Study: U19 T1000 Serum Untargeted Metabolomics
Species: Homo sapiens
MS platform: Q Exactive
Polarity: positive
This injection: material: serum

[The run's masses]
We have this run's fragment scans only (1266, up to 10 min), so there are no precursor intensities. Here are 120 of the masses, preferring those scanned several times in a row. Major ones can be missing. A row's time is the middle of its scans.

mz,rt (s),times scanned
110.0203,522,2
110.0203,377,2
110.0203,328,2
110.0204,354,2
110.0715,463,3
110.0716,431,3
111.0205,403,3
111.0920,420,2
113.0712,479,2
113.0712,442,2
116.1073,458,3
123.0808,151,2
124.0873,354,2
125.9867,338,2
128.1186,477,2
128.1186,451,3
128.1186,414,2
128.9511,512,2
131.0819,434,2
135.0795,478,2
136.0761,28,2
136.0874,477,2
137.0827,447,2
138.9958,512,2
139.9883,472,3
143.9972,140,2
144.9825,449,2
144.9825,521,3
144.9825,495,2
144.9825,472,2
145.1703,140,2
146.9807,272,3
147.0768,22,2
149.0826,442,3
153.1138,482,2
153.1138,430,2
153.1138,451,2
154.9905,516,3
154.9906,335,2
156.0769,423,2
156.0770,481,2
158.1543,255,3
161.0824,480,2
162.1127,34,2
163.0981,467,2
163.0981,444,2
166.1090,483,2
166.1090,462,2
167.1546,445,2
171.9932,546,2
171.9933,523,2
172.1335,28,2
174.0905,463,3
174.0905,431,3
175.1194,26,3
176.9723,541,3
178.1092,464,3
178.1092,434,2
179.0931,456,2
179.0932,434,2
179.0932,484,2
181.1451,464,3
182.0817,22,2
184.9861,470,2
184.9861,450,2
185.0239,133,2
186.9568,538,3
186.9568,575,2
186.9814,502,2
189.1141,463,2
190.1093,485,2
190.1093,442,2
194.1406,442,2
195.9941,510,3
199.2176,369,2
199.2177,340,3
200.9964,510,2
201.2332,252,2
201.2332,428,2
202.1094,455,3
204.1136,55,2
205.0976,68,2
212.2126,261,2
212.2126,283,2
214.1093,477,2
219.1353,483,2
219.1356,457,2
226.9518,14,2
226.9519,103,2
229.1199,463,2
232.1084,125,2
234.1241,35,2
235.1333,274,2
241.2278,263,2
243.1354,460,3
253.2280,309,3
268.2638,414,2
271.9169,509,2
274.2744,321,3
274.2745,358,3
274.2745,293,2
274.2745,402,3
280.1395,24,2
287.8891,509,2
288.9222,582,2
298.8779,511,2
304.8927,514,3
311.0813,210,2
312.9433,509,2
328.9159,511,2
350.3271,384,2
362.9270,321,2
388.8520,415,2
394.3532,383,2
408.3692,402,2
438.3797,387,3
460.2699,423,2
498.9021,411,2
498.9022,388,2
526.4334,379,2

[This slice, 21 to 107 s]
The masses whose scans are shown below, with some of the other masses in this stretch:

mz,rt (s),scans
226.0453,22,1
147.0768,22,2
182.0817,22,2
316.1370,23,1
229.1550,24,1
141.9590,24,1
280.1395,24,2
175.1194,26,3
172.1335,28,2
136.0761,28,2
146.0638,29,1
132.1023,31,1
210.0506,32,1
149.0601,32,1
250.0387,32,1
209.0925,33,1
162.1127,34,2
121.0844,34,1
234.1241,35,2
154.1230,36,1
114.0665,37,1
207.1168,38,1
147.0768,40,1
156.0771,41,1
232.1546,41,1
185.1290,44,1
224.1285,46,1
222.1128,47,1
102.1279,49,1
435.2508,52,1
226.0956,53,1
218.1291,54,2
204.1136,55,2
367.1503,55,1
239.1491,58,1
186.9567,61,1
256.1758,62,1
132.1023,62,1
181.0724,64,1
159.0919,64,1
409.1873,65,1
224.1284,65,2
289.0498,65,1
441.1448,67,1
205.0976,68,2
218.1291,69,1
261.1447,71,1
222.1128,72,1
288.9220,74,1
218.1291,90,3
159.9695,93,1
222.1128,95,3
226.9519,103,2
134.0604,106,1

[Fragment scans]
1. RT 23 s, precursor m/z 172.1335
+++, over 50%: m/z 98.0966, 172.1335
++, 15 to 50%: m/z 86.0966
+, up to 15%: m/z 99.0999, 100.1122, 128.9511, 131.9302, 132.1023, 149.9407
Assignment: Ion formula C9H18NO2+; adduct and structure open. Confidence 0.96.
Assigned peaks: 86.0966 C5H12N+ (C4H6O2 lost); 98.0966 C6H12N+ (C3H6O2 lost); 100.1122 C6H14N+ (C3H4O2 lost); 132.1023 C6H14NO2+ (C3H4 lost); 172.1335 precursor

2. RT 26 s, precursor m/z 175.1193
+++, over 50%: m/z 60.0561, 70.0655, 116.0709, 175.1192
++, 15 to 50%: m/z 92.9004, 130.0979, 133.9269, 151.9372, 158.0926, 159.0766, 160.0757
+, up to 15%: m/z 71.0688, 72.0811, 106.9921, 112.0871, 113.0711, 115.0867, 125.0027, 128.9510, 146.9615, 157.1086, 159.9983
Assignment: Tentative: Arginine (C6H14N4O2, [M+H]+), N=C(N)NCCCC(N)C(=O)O, or a close isomer. Class: Organic acids and derivatives / Carboxylic acids and derivatives.
Assigned peaks: 70.0655 C4H8N+; 72.0811 C4H10N+; 112.0871 C5H10N3+ (CH5NO2 lost); 113.0711 C5H9N2O+ (CH6N2O lost); 115.0867 C5H11N2O+ (CH4N2O lost); 116.0709 C5H10NO2+ (CH5N3 lost); 130.0979 C5H12N3O+ (CH3NO lost); 157.1086 C6H13N4O+ (H2O lost); 158.0926 C6H12N3O2+ (NH3 lost); 175.1192 precursor

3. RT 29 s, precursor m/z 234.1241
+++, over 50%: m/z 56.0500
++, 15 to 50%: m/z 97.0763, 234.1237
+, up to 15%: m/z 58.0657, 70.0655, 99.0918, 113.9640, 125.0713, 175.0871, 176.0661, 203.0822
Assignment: Ion C12H16N3O2+, likely [M+H]+ of C12H15N3O2; structure open. Confidence 0.99.
Assigned peaks: 56.0500 C3H6N+; 58.0657 C3H8N+; 70.0655 C4H8N+; 97.0763 C5H9N2+; 99.0918 C5H11N2+; 125.0713 C6H9N2O+; 175.0871 C10H11N2O+ (C2H5NO lost); 203.0822 C11H11N2O2+ (CH5N lost); 234.1237 precursor
Ranked candidates for C12H15N3O2 [M+H]+: CNc1c(C)n(C)n(-c2ccccc2O)c1=O (in silico) (0.09); CNc1c(C)n(C)n(-c2ccc(O)cc2)c1=O (in silico) (0.06); 4-(hydroxymethylamino)-1,5-dimethyl-2-phenylpyrazol-3-one, Cc1c(NCO)c(=O)n(-c2ccccc2)n1C (0.03); not listed (0.82)

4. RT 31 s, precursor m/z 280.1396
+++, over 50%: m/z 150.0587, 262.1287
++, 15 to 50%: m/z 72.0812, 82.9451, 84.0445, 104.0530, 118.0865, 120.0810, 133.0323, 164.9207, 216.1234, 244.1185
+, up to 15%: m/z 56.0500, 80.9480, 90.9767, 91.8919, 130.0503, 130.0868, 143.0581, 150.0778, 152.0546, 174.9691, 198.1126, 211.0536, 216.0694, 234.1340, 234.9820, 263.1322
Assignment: Ion formula C11H22NO7+; adduct and structure open. Confidence 0.92.
Assigned peaks: 56.0500 C3H6N+; 72.0812 C4H10N+; 84.0445 C4H6NO+; 118.0865 C5H12NO2+; 120.0810 C8H10N+; 130.0503 C5H8NO3+; 130.0868 C6H12NO2+; 198.1126 C10H16NO3+; 216.1234 C10H18NO4+ (CH2O2 + H2O lost); 234.1340 C10H20NO5+ (CH2O2 lost); 244.1185 C11H18NO5+ (2 H2O lost); 262.1287 C11H20NO6+ (H2O lost)
Ranked candidates for C11H21NO7 [M+H]+: CC(C)C(NCC(=O)C(O)C(O)C(O)CO)C(=O)O (0.20); N-(1-Deoxy-1-fructosyl)valine, CC(C)C(NCC1(O)OC(CO)C(O)C1O)C(=O)O (0.16); N-(1-deoxy-fructopyranos-1-yl)-valine betaine, CC(C)C(NCC1(O)OCC(O)C(O)C1O)C(=O)O (0.11); Fructosyl valine, CC(C)C(NC1(CO)OC(CO)C(O)C1O)C(=O)O (0.06); not listed (0.47)

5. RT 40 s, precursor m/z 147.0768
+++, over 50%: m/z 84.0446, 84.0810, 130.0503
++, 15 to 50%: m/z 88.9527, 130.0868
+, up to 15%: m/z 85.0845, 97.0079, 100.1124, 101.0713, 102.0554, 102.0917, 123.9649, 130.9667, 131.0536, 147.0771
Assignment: Glutamine, NC(=O)CCC(N)C(=O)O; C5H10N2O3, [M+H]+. No standard was run. Confidence 0.95. Class: Carboxylic acids and derivatives.
Assigned peaks: 84.0446 C4H6NO+ (CH5NO2 lost); 101.0713 C4H9N2O+ (CH2O2 lost); 102.0554 C4H8NO2+ (CH3NO lost); 130.0503 C5H8NO3+ (NH3 lost); 147.0771 precursor
Ranked candidates for C5H10N2O3 [M+H]+: Glutamine, NC(=O)CCC(N)C(=O)O (0.95); not listed (0.05)

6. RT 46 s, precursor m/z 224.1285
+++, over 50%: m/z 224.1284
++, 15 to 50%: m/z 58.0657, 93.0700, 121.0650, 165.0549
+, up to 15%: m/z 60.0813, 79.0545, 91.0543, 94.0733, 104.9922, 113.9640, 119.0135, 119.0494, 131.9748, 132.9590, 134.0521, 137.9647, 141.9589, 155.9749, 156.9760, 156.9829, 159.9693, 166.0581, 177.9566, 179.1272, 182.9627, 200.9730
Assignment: Ion formula C12H18NO3+; adduct and structure open. Confidence 1.00.
Assigned peaks: 58.0657 C3H8N+; 60.0813 C3H10N+; 79.0545 C6H7+; 91.0543 C7H7+; 93.0700 C7H9+; 119.0494 C8H7O+; 121.0650 C8H9O+; 165.0549 C9H9O3+ (C3H9N lost); 224.1284 precursor

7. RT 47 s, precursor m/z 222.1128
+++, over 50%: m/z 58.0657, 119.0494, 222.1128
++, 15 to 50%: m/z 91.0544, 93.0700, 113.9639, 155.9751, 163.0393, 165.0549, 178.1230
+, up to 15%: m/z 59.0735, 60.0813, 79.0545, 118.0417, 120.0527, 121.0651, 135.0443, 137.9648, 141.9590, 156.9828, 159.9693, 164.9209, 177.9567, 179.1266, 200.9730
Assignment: Ion formula C12H16NO3+; adduct and structure open. Confidence 1.00.
Assigned peaks: 58.0657 C3H8N+; 60.0813 C3H10N+; 79.0545 C6H7+; 91.0544 C7H7+; 93.0700 C7H9+; 119.0494 C8H7O+; 121.0651 C8H9O+; 135.0443 C8H7O2+ (C4H9NO lost); 163.0393 C9H7O3+ (C3H9N lost); 165.0549 C9H9O3+ (C3H7N lost); 178.1230 C11H16NO+ (CO2 lost); 222.1128 precursor

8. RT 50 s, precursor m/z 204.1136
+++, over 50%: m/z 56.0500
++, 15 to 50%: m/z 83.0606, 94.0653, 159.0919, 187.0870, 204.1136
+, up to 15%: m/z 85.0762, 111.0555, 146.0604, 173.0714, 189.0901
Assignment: [M+H]+, C11H13N3O, Cc1c(N)c(=O)n(-c2ccccc2)n1C, 4-Aminoantipyrine [level 2]. Class: Azoles.
Assigned peaks: 56.0500 C3H6N+; 83.0606 C4H7N2+; 85.0762 C4H9N2+; 94.0653 C6H8N+; 111.0555 C5H7N2O+ (C6H7N lost); 146.0604 C9H8NO+ (C2H6N2 lost); 159.0919 C10H11N2+ (CH3NO lost); 173.0714 C10H9N2O+ (CH5N lost); 187.0870 C11H11N2O+ (NH3 lost); 204.1136 precursor

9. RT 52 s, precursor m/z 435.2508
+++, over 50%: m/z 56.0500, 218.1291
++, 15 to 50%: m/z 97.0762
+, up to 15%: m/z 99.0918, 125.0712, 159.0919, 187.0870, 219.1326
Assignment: Ion formula C24H31N6O2+; adduct and structure open. Confidence 1.00. Class: Azoles.
Assigned peaks: 56.0500 C3H6N+; 97.0762 C5H9N2+; 99.0918 C5H11N2+; 125.0712 C6H9N2O+; 159.0919 C10H11N2+; 187.0870 C11H11N2O+; 218.1291 C12H16N3O+

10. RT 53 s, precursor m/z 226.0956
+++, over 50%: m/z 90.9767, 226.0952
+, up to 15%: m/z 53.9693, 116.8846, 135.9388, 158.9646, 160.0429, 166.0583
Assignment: Elutes with scan 8, and together they fit one molecule, C11H13N3O, as [M+H]+ there and [M+Na]+ here. So this ion is probably C11H13N3NaO+.

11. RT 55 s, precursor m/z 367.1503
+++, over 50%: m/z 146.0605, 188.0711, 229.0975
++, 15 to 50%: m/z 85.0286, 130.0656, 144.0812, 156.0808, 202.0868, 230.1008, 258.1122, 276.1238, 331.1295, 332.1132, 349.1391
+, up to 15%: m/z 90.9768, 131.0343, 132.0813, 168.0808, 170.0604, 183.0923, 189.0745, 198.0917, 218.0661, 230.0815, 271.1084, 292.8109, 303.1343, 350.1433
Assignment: Level 3: C17H22N2O7 | [M+H]+ | 1-beta-D-Glucopyranosyl-L-tryptophan or isomer | NC(Cc1cn(C2OC(CO)C(O)C(O)C2O)c2ccccc12)C(=O)O. Class: Nucleosides, nucleotides, and analogues > Nucleoside and nucleotide analogues.
Assigned peaks: 85.0286 C4H5O2+; 130.0656 C9H8N+; 132.0813 C9H10N+; 144.0812 C10H10N+; 146.0605 C9H8NO+; 156.0808 C11H10N+; 168.0808 C12H10N+; 170.0604 C11H8NO+; 183.0923 C12H11N2+; 188.0711 C11H10NO2+; 198.0917 C13H12NO+; 202.0868 C12H12NO2+; 218.0661 C8H12NO6+; 229.0975 C13H13N2O2+; 230.0815 C13H12NO3+; 258.1122 C15H16NO3+; 276.1238 C15H18NO4+ (C2H5NO3 lost); 303.1343 C16H19N2O4+ (CH2O2 + H2O lost); 332.1132 C17H18NO6+ (H2O + NH3 lost)

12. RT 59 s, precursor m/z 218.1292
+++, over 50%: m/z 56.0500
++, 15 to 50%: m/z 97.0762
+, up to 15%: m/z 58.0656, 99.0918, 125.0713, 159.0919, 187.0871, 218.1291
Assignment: C12H15N3O, seen as [M+H]+. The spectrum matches Noramidopyrine, CNc1c(C)n(C)n(-c2ccccc2)c1=O (MSI level 2). Stereochemistry is not determined. (Azoles).
Assigned peaks: 56.0500 C3H6N+; 58.0656 C3H8N+; 97.0762 C5H9N2+; 159.0919 C10H11N2+ (C2H5NO lost); 218.1291 precursor

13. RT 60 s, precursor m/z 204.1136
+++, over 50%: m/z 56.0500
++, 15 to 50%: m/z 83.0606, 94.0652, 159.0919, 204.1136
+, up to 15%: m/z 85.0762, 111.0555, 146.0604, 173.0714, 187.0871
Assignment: [M+H]+ of 4-Aminoantipyrine (C11H13N3O); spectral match. Cc1c(N)c(=O)n(-c2ccccc2)n1C. (Organoheterocyclic compounds > Azoles).
Assigned peaks: 56.0500 C3H6N+; 83.0606 C4H7N2+; 85.0762 C4H9N2+; 94.0652 C6H8N+; 111.0555 C5H7N2O+ (C6H7N lost); 146.0604 C9H8NO+ (C2H6N2 lost); 159.0919 C10H11N2+ (CH3NO lost); 173.0714 C10H9N2O+ (CH5N lost); 187.0871 C11H11N2O+ (NH3 lost); 204.1136 precursor

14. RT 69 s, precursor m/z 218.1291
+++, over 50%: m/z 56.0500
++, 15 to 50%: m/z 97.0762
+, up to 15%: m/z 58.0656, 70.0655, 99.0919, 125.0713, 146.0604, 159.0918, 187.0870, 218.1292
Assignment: Neutral formula C12H15N3O ([M+H]+); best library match Noramidopyrine, SMILES CNc1c(C)n(C)n(-c2ccccc2)c1=O. (Organoheterocyclic compounds / Azoles).
Assigned peaks: 56.0500 C3H6N+; 58.0656 C3H8N+; 70.0655 C4H8N+; 97.0762 C5H9N2+; 159.0918 C10H11N2+ (C2H5NO lost); 218.1292 precursor

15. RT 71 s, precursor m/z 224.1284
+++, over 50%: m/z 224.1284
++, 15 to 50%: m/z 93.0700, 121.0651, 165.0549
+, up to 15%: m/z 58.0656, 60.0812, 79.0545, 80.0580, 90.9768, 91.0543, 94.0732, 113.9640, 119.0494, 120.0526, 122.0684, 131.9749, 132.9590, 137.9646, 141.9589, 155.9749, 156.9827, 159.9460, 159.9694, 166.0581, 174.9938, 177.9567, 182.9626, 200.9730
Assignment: Ion formula C12H18NO3+; adduct and structure open. Confidence 1.00.
Assigned peaks: 58.0656 C3H8N+; 60.0812 C3H10N+; 79.0545 C6H7+; 91.0543 C7H7+; 93.0700 C7H9+; 119.0494 C8H7O+; 121.0651 C8H9O+; 165.0549 C9H9O3+ (C3H9N lost); 224.1284 precursor

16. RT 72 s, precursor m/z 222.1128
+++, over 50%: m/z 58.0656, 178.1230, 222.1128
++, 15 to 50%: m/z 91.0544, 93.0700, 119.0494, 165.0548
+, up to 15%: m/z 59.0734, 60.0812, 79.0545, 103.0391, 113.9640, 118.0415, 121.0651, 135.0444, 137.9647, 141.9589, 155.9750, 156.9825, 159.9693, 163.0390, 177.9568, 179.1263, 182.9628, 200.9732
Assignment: Ion formula C12H16NO3+; adduct and structure open. Confidence 1.00.
Assigned peaks: 58.0656 C3H8N+; 60.0812 C3H10N+; 79.0545 C6H7+; 91.0544 C7H7+; 93.0700 C7H9+; 103.0391 C4H7O3+; 119.0494 C8H7O+; 121.0651 C8H9O+; 135.0444 C8H7O2+ (C4H9NO lost); 163.0390 C9H7O3+ (C3H9N lost); 165.0548 C9H9O3+ (C3H7N lost); 178.1230 C11H16NO+ (CO2 lost); 222.1128 precursor

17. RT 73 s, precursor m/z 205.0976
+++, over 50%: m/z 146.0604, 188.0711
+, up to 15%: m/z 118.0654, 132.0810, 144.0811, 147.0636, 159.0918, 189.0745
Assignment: Neutral formula C11H12N2O2 ([M+H]+); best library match Tryptophan, SMILES c1[nH]c2ccccc2c1CC(N)C(=O)O. Ambiguous: O=C(O)CNCc1c[nH]c2ccccc12 fits too. (Organoheterocyclic compounds > Indoles and derivatives).
Assigned peaks: 118.0654 C8H8N+ (C3H5NO2 lost); 132.0810 C9H10N+ (C2H3NO2 lost); 144.0811 C10H10N+ (CH3NO2 lost); 146.0604 C9H8NO+ (C2H5NO lost); 159.0918 C10H11N2+ (CH2O2 lost); 188.0711 C11H10NO2+ (NH3 lost)

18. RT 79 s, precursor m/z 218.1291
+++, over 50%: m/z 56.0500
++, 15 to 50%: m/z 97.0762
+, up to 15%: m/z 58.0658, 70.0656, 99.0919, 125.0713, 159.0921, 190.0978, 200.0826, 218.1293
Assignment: [M+H]+ of C12H15N3O. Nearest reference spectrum Noramidopyrine, CNc1c(C)n(C)n(-c2ccccc2)c1=O; the fit is partial, so an isomer is as likely. Compound class: Organoheterocyclic compounds > Azoles.
Assigned peaks: 56.0500 C3H6N+; 58.0658 C3H8N+; 70.0656 C4H8N+; 97.0762 C5H9N2+; 159.0921 C10H11N2+ (C2H5NO lost); 218.1293 precursor

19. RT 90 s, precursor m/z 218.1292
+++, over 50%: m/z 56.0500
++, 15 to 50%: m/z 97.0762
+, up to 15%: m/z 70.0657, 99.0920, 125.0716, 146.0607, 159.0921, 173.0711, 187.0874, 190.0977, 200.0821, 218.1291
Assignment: Likely Noramidopyrine, CNc1c(C)n(C)n(-c2ccccc2)c1=O (C12H15N3O, [M+H]+). Confidence 0.89. Class: Azoles.
Assigned peaks: 56.0500 C3H6N+; 70.0657 C4H8N+; 97.0762 C5H9N2+; 99.0920 C5H11N2+; 125.0716 C6H9N2O+ (C6H7N lost); 146.0607 C9H8NO+ (C3H8N2 lost); 159.0921 C10H11N2+ (C2H5NO lost); 173.0711 C10H9N2O+ (C2H7N lost); 187.0874 C11H11N2O+ (CH5N lost); 190.0977 C10H12N3O+ (C2H4 lost); 218.1291 precursor
Ranked candidates for C12H15N3O [M+H]+: Noramidopyrine, CNc1c(C)n(C)n(-c2ccccc2)c1=O (0.89); not listed (0.11)

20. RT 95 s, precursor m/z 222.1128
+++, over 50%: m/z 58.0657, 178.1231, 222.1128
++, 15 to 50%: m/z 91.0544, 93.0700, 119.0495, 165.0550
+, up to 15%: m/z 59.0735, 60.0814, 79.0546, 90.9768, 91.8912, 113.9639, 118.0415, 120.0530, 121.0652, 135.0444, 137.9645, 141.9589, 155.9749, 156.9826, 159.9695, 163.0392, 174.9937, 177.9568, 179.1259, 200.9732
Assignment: Ion formula C12H16NO3+; adduct and structure open. Confidence 1.00.
Assigned peaks: 58.0657 C3H8N+; 60.0814 C3H10N+; 79.0546 C6H7+; 91.0544 C7H7+; 93.0700 C7H9+; 119.0495 C8H7O+; 121.0652 C8H9O+; 135.0444 C8H7O2+ (C4H9NO lost); 163.0392 C9H7O3+ (C3H9N lost); 165.0550 C9H9O3+ (C3H7N lost); 178.1231 C11H16NO+ (CO2 lost); 222.1128 precursor

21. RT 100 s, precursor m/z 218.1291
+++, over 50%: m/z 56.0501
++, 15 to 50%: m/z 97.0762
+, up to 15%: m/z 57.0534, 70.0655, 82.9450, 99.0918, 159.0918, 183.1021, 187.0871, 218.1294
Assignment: Formula C12H15N3O, ion [M+H]+. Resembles Noramidopyrine (CNc1c(C)n(C)n(-c2ccccc2)c1=O) but not peak for peak; possibly an isomer. Compound class: Azoles.
Assigned peaks: 56.0501 C3H6N+; 70.0655 C4H8N+; 97.0762 C5H9N2+; 159.0918 C10H11N2+ (C2H5NO lost); 218.1294 precursor

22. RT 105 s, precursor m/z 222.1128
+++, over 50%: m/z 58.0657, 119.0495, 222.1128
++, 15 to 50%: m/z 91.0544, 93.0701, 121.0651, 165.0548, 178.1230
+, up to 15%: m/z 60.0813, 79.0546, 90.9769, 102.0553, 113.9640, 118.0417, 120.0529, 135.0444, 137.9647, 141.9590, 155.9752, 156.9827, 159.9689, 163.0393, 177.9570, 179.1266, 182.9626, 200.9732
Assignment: Ion formula C12H16NO3+; adduct and structure open. Confidence 1.00.
Assigned peaks: 58.0657 C3H8N+; 60.0813 C3H10N+; 79.0546 C6H7+; 91.0544 C7H7+; 93.0701 C7H9+; 102.0553 C4H8NO2+; 119.0495 C8H7O+; 121.0651 C8H9O+; 135.0444 C8H7O2+ (C4H9NO lost); 163.0393 C9H7O3+ (C3H9N lost); 165.0548 C9H9O3+ (C3H7N lost); 178.1230 C11H16NO+ (CO2 lost); 222.1128 precursor

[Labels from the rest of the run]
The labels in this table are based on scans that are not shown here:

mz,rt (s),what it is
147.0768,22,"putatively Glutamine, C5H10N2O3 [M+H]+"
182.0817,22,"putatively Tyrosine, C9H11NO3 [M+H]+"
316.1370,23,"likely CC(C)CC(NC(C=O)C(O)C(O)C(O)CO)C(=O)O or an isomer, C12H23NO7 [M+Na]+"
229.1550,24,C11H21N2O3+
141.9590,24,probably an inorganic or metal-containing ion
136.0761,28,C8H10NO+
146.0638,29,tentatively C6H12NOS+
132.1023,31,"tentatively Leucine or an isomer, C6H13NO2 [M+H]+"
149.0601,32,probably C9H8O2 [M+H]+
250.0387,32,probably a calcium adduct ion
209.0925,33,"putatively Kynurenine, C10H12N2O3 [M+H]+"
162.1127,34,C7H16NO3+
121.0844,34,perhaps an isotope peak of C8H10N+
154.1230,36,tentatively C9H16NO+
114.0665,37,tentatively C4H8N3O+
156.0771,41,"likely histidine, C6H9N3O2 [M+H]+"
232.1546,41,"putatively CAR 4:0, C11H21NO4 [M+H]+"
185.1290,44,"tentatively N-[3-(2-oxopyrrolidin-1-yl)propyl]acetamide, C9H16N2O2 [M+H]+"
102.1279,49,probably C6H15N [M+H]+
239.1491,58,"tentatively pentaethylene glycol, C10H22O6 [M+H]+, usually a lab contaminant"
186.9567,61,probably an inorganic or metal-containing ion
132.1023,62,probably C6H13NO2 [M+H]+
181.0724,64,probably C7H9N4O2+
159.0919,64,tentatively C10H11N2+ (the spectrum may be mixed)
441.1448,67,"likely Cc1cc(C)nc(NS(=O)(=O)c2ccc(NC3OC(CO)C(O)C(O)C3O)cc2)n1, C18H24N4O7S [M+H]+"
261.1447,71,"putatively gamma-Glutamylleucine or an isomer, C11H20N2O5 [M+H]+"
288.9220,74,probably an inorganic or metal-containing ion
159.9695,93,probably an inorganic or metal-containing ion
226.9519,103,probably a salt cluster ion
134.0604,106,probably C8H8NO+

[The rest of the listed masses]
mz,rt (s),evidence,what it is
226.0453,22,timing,probably [M+2Na-H]+ of the molecule that gives 182.0817 (putatively Tyrosine)
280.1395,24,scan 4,C11H22NO7+
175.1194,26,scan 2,"tentatively Arginine or an isomer, C6H14N4O2 [M+H]+"
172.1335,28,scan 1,C9H18NO2+
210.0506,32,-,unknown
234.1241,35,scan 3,probably C12H15N3O2 [M+H]+
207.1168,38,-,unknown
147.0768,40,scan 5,"Glutamine, C5H10N2O3 [M+H]+"
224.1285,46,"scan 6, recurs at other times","C12H18NO3+ (perhaps background, or a peak's tail)"
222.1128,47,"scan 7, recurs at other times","C12H16NO3+ (perhaps background, or a peak's tail)"
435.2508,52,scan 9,C24H31N6O2+
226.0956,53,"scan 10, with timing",probably [M+Na]+ of the molecule that gives 204.1136 (putatively 4-Aminoantipyrine)
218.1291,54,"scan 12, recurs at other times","putatively Noramidopyrine, C12H15N3O [M+H]+ (perhaps background, or a peak's tail)"
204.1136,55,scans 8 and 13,"putatively 4-Aminoantipyrine, C11H13N3O [M+H]+"
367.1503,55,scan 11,"tentatively 1-beta-D-Glucopyranosyl-L-tryptophan or an isomer, C17H22N2O7 [M+H]+"
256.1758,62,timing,"probably [M+NH4]+ of the molecule that gives 239.1491 (tentatively pentaethylene glycol), usually a lab contaminant"
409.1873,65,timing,probably [2M+H]+ of the molecule that gives 205.0976 (putatively Tryptophan or an isomer)
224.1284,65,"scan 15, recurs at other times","C12H18NO3+ (perhaps background, or a peak's tail)"
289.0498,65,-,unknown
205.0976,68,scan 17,"putatively Tryptophan or an isomer, C11H12N2O2 [M+H]+"
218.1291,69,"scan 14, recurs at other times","putatively Noramidopyrine, C12H15N3O [M+H]+ (perhaps background, or a peak's tail)"
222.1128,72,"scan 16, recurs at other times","C12H16NO3+ (perhaps background, or a peak's tail)"
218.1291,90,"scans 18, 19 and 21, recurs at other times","likely Noramidopyrine, C12H15N3O [M+H]+ (perhaps background, or a peak's tail)"
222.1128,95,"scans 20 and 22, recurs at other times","C12H16NO3+ (perhaps background, or a peak's tail)"

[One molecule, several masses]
- At 22 s, 2 masses probably come from one molecule, putatively Tyrosine (C9H11NO3): 182.0817 [M+H]+ and 226.0453 [M+2Na-H]+.
- At 55 s, 2 masses probably come from one molecule, putatively 4-Aminoantipyrine (C11H13N3O): 204.1136 [M+H]+ and 226.0956 [M+Na]+.
- At 58 s, 2 masses probably come from one molecule, tentatively pentaethylene glycol (C10H22O6), usually a lab contaminant: 239.1491 [M+H]+ and 256.1758 [M+NH4]+.
- At 68 s, 2 masses probably come from one molecule, putatively Tryptophan or an isomer (C11H12N2O2): 205.0976 [M+H]+ and 409.1873 [2M+H]+.